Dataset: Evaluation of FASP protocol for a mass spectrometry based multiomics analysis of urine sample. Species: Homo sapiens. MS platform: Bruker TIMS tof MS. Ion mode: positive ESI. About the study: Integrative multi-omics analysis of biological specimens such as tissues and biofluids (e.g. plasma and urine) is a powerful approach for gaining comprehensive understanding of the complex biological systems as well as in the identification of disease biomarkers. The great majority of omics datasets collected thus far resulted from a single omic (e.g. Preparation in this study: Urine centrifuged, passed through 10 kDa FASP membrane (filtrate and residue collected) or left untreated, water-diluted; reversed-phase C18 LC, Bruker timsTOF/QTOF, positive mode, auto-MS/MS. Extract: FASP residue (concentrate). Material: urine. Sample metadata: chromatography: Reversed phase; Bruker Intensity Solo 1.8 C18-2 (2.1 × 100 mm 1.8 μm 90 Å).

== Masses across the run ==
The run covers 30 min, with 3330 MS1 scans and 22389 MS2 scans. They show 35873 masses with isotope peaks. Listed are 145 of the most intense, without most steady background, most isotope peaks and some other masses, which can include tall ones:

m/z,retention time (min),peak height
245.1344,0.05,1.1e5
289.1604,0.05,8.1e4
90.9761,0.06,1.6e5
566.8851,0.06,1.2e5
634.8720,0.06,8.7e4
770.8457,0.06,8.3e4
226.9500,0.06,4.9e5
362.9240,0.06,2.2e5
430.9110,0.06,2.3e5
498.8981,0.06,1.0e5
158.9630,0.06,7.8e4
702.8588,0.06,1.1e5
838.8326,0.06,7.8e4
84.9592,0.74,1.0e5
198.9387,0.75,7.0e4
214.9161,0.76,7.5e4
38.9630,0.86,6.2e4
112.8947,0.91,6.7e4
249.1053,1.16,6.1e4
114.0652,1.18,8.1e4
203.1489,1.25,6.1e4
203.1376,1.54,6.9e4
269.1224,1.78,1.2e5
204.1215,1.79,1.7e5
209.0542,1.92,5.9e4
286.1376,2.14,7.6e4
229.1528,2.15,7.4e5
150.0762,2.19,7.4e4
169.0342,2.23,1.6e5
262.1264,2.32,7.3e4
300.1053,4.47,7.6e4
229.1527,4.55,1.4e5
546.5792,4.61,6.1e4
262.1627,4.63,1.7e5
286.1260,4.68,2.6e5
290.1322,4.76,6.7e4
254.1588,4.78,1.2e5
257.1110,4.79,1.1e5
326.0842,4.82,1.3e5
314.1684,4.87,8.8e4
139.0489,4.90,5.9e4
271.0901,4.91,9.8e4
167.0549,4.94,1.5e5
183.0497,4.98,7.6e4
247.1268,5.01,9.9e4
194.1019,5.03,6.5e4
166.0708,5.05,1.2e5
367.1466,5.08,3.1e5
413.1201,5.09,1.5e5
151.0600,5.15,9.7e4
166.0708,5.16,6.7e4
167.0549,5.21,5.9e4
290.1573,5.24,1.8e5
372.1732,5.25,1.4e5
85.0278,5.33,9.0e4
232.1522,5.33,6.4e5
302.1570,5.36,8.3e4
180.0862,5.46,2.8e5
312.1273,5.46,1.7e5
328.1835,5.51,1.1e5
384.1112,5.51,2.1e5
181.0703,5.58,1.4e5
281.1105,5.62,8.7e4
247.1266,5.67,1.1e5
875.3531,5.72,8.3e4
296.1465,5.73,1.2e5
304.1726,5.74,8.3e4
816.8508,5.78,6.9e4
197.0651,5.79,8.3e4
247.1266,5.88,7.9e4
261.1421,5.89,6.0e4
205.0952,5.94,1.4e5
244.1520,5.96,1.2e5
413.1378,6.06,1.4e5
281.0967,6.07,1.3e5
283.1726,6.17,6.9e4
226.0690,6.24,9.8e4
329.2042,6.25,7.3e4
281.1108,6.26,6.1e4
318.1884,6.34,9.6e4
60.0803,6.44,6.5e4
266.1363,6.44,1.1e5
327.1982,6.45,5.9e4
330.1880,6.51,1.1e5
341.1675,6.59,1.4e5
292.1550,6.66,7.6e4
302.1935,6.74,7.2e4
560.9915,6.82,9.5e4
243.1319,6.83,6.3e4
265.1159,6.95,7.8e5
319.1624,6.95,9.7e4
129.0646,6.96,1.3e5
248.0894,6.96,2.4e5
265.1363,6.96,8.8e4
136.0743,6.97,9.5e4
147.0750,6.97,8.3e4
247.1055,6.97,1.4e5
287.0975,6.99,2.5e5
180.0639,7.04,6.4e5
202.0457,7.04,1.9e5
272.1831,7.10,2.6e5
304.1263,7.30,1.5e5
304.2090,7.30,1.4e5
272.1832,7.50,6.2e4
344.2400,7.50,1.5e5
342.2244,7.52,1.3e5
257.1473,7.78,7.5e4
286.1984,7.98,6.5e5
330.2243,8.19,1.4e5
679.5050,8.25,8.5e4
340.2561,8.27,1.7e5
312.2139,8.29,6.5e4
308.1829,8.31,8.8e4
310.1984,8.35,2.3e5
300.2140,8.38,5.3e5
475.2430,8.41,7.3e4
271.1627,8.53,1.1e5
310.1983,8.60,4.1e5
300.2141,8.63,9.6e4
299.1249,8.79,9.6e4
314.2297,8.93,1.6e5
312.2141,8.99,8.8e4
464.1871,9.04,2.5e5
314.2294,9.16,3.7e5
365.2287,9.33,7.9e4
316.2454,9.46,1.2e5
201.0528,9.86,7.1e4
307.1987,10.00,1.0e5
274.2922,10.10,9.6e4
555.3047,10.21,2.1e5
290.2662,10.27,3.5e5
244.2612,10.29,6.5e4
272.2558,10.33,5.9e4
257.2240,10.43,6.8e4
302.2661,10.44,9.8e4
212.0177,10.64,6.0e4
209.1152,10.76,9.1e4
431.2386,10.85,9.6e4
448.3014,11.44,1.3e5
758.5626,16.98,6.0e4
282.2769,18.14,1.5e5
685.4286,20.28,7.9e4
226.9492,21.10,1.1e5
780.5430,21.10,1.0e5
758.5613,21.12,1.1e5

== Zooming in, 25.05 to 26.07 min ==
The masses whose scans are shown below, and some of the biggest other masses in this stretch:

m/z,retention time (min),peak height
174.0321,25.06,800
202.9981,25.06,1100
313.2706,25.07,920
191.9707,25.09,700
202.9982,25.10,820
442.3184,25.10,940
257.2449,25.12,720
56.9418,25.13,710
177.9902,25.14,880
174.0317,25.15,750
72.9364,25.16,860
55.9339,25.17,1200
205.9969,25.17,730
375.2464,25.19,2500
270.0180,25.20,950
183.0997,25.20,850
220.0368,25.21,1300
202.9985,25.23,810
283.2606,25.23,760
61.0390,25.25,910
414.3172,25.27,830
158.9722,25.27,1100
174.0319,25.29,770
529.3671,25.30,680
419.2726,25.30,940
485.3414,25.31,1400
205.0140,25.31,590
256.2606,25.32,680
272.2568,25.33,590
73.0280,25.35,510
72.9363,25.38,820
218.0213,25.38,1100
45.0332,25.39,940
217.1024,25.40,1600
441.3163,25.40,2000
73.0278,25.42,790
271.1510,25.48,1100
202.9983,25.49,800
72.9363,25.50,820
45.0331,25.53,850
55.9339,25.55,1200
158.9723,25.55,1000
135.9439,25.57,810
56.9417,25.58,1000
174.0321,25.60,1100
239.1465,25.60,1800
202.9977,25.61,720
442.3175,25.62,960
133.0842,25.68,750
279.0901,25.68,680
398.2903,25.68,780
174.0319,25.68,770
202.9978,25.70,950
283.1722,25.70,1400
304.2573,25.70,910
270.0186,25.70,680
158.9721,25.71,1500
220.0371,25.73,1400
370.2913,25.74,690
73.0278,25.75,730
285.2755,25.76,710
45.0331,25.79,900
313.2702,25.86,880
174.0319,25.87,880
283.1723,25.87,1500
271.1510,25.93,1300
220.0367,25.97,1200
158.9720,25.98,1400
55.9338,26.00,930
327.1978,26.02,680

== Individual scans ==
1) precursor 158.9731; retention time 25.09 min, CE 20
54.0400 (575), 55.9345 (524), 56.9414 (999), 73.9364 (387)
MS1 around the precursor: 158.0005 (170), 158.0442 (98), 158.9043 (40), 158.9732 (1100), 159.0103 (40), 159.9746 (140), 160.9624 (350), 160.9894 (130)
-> Likely inorganic or metal-containing ion.

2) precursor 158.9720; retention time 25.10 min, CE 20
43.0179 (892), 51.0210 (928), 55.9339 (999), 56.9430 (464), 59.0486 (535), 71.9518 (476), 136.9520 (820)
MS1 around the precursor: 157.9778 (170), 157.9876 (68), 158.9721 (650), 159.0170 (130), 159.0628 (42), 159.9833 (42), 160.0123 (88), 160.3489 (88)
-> Likely inorganic or metal-containing ion. This scan alone may not settle the call.

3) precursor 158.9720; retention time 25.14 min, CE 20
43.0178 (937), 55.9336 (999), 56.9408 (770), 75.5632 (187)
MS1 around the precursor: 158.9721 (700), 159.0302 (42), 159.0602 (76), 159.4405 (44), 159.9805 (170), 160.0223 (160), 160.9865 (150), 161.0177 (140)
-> Likely inorganic or metal-containing ion. This scan alone may not settle the call.

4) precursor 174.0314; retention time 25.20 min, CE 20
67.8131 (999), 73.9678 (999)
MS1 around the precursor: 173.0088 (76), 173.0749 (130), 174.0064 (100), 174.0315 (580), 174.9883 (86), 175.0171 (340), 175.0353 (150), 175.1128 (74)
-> Likely inorganic or metal-containing ion. This scan alone may not settle the call.

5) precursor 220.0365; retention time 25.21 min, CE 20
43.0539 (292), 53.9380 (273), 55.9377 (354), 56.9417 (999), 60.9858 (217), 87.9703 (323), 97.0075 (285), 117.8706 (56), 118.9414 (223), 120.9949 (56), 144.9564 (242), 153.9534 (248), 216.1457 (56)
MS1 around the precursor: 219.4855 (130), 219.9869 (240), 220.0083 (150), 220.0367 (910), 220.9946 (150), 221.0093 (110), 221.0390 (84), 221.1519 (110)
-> Likely inorganic or metal-containing ion.

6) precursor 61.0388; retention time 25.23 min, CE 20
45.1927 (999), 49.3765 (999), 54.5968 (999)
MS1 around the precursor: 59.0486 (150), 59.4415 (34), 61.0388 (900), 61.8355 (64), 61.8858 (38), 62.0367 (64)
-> Ion formula probably CH5N2O+. This scan alone may not settle the call. Much of the strong signal is not assigned to this ion.

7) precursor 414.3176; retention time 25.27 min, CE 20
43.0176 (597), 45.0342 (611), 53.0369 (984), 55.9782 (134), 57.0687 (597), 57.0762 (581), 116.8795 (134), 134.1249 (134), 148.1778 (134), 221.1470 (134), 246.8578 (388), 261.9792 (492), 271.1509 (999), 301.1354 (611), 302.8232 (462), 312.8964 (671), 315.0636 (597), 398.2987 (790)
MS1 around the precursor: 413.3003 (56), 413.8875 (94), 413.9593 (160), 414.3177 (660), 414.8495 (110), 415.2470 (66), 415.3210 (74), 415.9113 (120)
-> Ion formula probably C23H44NO5+. This scan alone may not settle the call. Much of the strong signal is not assigned to this ion.

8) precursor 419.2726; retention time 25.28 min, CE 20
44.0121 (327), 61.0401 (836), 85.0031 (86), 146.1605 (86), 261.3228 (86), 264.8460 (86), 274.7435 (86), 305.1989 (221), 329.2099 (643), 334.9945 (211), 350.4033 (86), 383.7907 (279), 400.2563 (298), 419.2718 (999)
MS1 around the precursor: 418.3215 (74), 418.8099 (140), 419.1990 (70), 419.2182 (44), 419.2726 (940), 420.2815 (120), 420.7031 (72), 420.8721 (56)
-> Ion formula probably C23H40NaO5+. This ion alone may not settle the call.

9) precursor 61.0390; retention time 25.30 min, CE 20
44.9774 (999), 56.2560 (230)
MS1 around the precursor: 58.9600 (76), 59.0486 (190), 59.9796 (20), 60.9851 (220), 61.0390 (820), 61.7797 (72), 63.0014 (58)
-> Ion formula probably CH5N2O+. This scan alone may not settle the call. Much of the strong signal is not assigned to this ion.

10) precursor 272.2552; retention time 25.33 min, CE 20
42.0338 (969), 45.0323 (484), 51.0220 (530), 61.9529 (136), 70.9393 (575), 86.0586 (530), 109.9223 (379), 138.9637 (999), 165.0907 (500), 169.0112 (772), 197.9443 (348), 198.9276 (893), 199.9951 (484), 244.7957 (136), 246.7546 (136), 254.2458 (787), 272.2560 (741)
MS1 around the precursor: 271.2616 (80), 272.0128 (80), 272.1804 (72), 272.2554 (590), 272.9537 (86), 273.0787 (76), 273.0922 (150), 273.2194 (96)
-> Neutral losses: H2O to 254.2458. Fragments with one fitting formula: 51.0220 C4H3+, 42.0338 C2H4N+.

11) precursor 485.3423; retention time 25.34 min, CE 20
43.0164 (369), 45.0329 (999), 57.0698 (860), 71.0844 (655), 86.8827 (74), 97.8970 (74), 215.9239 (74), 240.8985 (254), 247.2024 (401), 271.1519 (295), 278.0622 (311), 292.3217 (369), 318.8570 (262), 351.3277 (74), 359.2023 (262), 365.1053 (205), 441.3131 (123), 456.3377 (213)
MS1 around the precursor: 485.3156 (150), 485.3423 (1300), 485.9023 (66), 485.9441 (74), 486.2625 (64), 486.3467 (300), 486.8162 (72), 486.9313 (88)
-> Fragments with one fitting formula: 57.0698 C4H9+, 45.0329 C2H5O+.

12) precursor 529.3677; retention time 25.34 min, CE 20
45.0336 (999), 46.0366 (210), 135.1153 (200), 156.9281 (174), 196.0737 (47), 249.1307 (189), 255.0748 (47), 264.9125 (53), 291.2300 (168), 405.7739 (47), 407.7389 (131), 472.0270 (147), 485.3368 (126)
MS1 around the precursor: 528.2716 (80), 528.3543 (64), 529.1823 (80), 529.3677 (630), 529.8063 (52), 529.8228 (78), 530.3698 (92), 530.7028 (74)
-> Ranked ion formulas (unconfirmed): C29H53O8+ 0.37. Fragments with one fitting formula: 135.1153 C10H15+, 45.0336 C2H5O+.

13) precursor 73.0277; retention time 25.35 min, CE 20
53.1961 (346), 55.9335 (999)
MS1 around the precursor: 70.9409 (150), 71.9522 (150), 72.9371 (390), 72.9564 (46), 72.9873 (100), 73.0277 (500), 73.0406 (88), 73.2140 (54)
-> Ion formula probably C3H5O2+. May be an in-source fragment. The spectrum may be mixed.

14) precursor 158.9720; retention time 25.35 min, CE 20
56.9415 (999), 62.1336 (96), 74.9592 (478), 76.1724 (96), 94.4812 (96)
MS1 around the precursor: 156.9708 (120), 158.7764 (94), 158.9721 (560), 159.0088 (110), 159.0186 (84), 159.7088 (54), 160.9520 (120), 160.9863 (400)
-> Likely iron adduct ion: FeC4H7O3+. This scan alone may not settle the call.

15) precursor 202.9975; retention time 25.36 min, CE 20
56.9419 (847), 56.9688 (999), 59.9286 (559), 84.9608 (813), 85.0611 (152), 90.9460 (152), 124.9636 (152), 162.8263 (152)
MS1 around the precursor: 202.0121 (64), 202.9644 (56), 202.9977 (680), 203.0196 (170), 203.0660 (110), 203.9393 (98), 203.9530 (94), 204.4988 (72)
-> Likely inorganic or metal-containing ion.

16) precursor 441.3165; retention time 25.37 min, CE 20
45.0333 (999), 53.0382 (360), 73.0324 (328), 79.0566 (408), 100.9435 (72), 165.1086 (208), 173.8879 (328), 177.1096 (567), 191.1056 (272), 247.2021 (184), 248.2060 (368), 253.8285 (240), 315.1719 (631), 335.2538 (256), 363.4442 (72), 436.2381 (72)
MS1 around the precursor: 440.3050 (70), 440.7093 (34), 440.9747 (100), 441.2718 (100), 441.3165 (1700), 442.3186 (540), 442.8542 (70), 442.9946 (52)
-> Ion formula probably C25H45O6+. This scan alone may not settle the call. Much of the strong signal is not assigned to this ion.

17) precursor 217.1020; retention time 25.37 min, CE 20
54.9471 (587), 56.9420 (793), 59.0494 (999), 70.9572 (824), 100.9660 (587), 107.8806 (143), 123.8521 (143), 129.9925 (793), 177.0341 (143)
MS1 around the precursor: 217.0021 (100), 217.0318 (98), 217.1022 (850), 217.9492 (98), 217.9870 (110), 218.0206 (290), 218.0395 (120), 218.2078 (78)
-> Likely inorganic or metal-containing ion. This scan alone may not settle the call.

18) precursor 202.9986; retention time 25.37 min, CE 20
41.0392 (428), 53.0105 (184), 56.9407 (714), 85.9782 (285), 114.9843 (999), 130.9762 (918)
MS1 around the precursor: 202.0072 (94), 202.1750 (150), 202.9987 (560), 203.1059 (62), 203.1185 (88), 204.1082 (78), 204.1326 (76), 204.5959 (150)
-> Likely inorganic or metal-containing ion.

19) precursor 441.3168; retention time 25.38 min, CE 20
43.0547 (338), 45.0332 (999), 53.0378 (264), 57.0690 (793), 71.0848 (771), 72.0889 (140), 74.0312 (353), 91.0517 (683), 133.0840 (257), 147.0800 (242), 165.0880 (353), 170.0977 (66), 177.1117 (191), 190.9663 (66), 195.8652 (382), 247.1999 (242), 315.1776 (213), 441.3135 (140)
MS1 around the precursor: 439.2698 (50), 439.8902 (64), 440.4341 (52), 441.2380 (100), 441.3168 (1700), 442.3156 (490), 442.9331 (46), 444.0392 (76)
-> Ion formula probably C25H45O6+. This scan alone may not settle the call.
Candidates for C25H44O6 [M+H]+, with the chance of each: 29% CCCCCCCCCc1ccc(OCCOCCOCCOCCOCCO)cc1; 4% CCCCCCCCCc1ccccc1OCCOCCOCCOCCOCCO; 67% none of these
Fragment ions: 43.0547: C3H7+; 45.0332: C2H5O+; 53.0378: C4H5+; 57.0690: C4H9+; 71.0848: C5H11+; 147.0800: C10H11O+; 315.1776: C16H27O6+; 441.3135: C25H45O6+ (precursor)

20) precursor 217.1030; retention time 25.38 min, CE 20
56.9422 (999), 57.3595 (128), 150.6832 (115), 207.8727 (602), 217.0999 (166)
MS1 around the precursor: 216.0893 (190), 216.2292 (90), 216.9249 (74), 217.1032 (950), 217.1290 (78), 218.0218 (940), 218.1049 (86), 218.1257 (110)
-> Likely inorganic or metal-containing ion. This scan alone may not settle the call.

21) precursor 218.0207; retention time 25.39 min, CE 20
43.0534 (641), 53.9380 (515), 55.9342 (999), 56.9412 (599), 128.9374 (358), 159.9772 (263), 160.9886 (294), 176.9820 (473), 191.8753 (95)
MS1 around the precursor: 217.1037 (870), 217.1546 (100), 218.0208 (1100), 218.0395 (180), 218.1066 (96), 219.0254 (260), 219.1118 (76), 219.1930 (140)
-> Likely inorganic or metal-containing ion.

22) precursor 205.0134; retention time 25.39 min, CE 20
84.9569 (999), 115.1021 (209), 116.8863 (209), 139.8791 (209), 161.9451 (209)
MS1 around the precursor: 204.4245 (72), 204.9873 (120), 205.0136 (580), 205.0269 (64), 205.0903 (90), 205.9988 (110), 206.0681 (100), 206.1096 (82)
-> Likely inorganic or metal-containing ion.

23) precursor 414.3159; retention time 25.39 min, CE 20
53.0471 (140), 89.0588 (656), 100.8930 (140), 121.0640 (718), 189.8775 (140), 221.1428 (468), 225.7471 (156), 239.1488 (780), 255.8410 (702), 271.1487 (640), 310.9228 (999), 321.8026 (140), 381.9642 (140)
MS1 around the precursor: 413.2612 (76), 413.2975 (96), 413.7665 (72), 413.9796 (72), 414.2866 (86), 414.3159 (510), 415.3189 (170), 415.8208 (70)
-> Ion formula probably C23H44NO5+. This scan alone may not settle the call. Much of the strong signal is not assigned to this ion.

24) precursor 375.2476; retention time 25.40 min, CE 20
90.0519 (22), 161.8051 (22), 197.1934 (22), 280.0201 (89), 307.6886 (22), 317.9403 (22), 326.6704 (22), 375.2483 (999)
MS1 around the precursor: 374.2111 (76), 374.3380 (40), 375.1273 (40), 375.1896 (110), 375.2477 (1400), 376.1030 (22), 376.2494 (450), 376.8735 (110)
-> Ion formula probably C21H36NaO4+. This ion alone may not settle the call.

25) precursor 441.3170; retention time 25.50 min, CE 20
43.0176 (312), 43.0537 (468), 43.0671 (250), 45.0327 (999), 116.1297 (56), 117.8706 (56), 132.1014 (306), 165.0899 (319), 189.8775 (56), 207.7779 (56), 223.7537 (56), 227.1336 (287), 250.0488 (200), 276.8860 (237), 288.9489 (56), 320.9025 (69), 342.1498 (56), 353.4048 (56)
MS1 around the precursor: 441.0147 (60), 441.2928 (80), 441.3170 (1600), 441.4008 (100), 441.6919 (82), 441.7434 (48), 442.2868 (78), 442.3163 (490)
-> Ion formula probably C25H45O6+. This scan alone may not settle the call.
Candidates for C25H44O6 [M+H]+, with the chance of each: 29% CCCCCCCCCc1ccc(OCCOCCOCCOCCOCCO)cc1; 4% CCCCCCCCCc1ccccc1OCCOCCOCCOCCOCCO; 67% none of these
Fragment ions: 43.0176: C2H3O+; 43.0537: C3H7+; 45.0327: C2H5O+; 165.0899: C10H13O2+

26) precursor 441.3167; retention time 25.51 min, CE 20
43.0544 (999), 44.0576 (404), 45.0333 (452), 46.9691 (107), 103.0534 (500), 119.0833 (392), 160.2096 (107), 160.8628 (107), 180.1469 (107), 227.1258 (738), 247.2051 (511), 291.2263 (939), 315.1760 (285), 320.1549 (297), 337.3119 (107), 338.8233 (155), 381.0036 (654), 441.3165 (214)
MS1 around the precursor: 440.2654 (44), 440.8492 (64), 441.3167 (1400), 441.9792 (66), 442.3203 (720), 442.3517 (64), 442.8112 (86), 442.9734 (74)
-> Ion formula probably C25H45O6+. This scan alone may not settle the call. Much of the strong signal is not assigned to this ion.

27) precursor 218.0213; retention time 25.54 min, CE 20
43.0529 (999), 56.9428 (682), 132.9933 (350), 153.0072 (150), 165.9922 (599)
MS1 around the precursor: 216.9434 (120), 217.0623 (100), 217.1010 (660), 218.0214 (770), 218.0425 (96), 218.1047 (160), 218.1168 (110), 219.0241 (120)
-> Likely inorganic or metal-containing ion. This scan alone may not settle the call.

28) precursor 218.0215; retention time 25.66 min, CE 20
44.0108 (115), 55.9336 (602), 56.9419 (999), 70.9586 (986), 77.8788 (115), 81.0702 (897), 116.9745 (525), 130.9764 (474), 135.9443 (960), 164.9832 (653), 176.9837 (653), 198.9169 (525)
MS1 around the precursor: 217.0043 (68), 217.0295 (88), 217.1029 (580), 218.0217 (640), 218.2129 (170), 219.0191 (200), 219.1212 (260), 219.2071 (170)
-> Likely inorganic or metal-containing ion.

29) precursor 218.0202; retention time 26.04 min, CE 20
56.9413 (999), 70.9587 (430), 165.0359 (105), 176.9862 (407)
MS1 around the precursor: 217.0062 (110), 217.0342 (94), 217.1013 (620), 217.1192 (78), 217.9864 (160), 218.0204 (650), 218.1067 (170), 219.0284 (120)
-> Likely inorganic or metal-containing ion.

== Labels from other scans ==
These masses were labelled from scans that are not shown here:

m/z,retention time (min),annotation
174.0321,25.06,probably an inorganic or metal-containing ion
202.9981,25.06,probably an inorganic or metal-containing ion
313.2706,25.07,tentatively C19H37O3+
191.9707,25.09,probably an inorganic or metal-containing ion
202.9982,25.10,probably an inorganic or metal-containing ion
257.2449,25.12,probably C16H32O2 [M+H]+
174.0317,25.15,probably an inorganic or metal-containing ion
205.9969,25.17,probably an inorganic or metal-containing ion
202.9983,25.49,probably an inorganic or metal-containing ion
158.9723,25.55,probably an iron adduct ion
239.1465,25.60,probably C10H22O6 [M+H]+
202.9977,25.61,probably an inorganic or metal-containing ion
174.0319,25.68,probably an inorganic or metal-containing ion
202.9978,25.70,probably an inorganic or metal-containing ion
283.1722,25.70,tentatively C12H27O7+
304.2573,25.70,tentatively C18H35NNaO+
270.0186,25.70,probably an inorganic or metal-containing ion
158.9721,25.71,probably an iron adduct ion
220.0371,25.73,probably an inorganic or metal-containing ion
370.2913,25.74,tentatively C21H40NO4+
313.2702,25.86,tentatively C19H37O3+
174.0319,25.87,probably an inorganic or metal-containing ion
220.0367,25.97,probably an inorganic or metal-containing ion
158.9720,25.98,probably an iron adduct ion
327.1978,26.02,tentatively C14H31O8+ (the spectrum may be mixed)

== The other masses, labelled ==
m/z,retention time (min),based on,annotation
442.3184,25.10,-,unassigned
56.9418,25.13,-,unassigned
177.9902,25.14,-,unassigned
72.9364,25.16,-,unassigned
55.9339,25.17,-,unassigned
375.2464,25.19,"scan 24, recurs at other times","tentatively C21H36NaO4+ (perhaps background, or a peak's tail)"
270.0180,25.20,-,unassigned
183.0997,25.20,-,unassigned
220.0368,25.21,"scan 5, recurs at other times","probably an inorganic or metal-containing ion (perhaps background, or a peak's tail)"
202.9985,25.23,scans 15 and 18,probably an inorganic or metal-containing ion
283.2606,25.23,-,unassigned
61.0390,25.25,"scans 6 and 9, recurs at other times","tentatively CH5N2O+ (the spectrum may be mixed) (perhaps background, or a peak's tail)"
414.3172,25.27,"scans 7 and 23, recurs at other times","tentatively C23H44NO5+ (the spectrum may be mixed) (perhaps background, or a peak's tail)"
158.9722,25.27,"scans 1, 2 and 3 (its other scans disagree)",probably an inorganic or metal-containing ion
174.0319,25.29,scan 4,probably an inorganic or metal-containing ion
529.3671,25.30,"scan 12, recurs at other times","unassigned (perhaps background, or a peak's tail)"
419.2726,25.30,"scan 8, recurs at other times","tentatively C23H40NaO5+ (perhaps background, or a peak's tail)"
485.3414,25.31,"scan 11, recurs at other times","unassigned (perhaps background, or a peak's tail)"
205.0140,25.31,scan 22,probably an inorganic or metal-containing ion
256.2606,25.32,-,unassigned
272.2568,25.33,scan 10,unassigned
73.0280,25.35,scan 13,tentatively C3H5O2+ (the spectrum may be mixed)
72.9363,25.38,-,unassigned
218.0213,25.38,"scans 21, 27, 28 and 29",probably an inorganic or metal-containing ion
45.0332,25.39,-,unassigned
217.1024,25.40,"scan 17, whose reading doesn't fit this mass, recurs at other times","unassigned (perhaps background, or a peak's tail)"
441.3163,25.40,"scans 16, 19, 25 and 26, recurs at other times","tentatively C25H45O6+ (the spectrum may be mixed) (perhaps background, or a peak's tail)"
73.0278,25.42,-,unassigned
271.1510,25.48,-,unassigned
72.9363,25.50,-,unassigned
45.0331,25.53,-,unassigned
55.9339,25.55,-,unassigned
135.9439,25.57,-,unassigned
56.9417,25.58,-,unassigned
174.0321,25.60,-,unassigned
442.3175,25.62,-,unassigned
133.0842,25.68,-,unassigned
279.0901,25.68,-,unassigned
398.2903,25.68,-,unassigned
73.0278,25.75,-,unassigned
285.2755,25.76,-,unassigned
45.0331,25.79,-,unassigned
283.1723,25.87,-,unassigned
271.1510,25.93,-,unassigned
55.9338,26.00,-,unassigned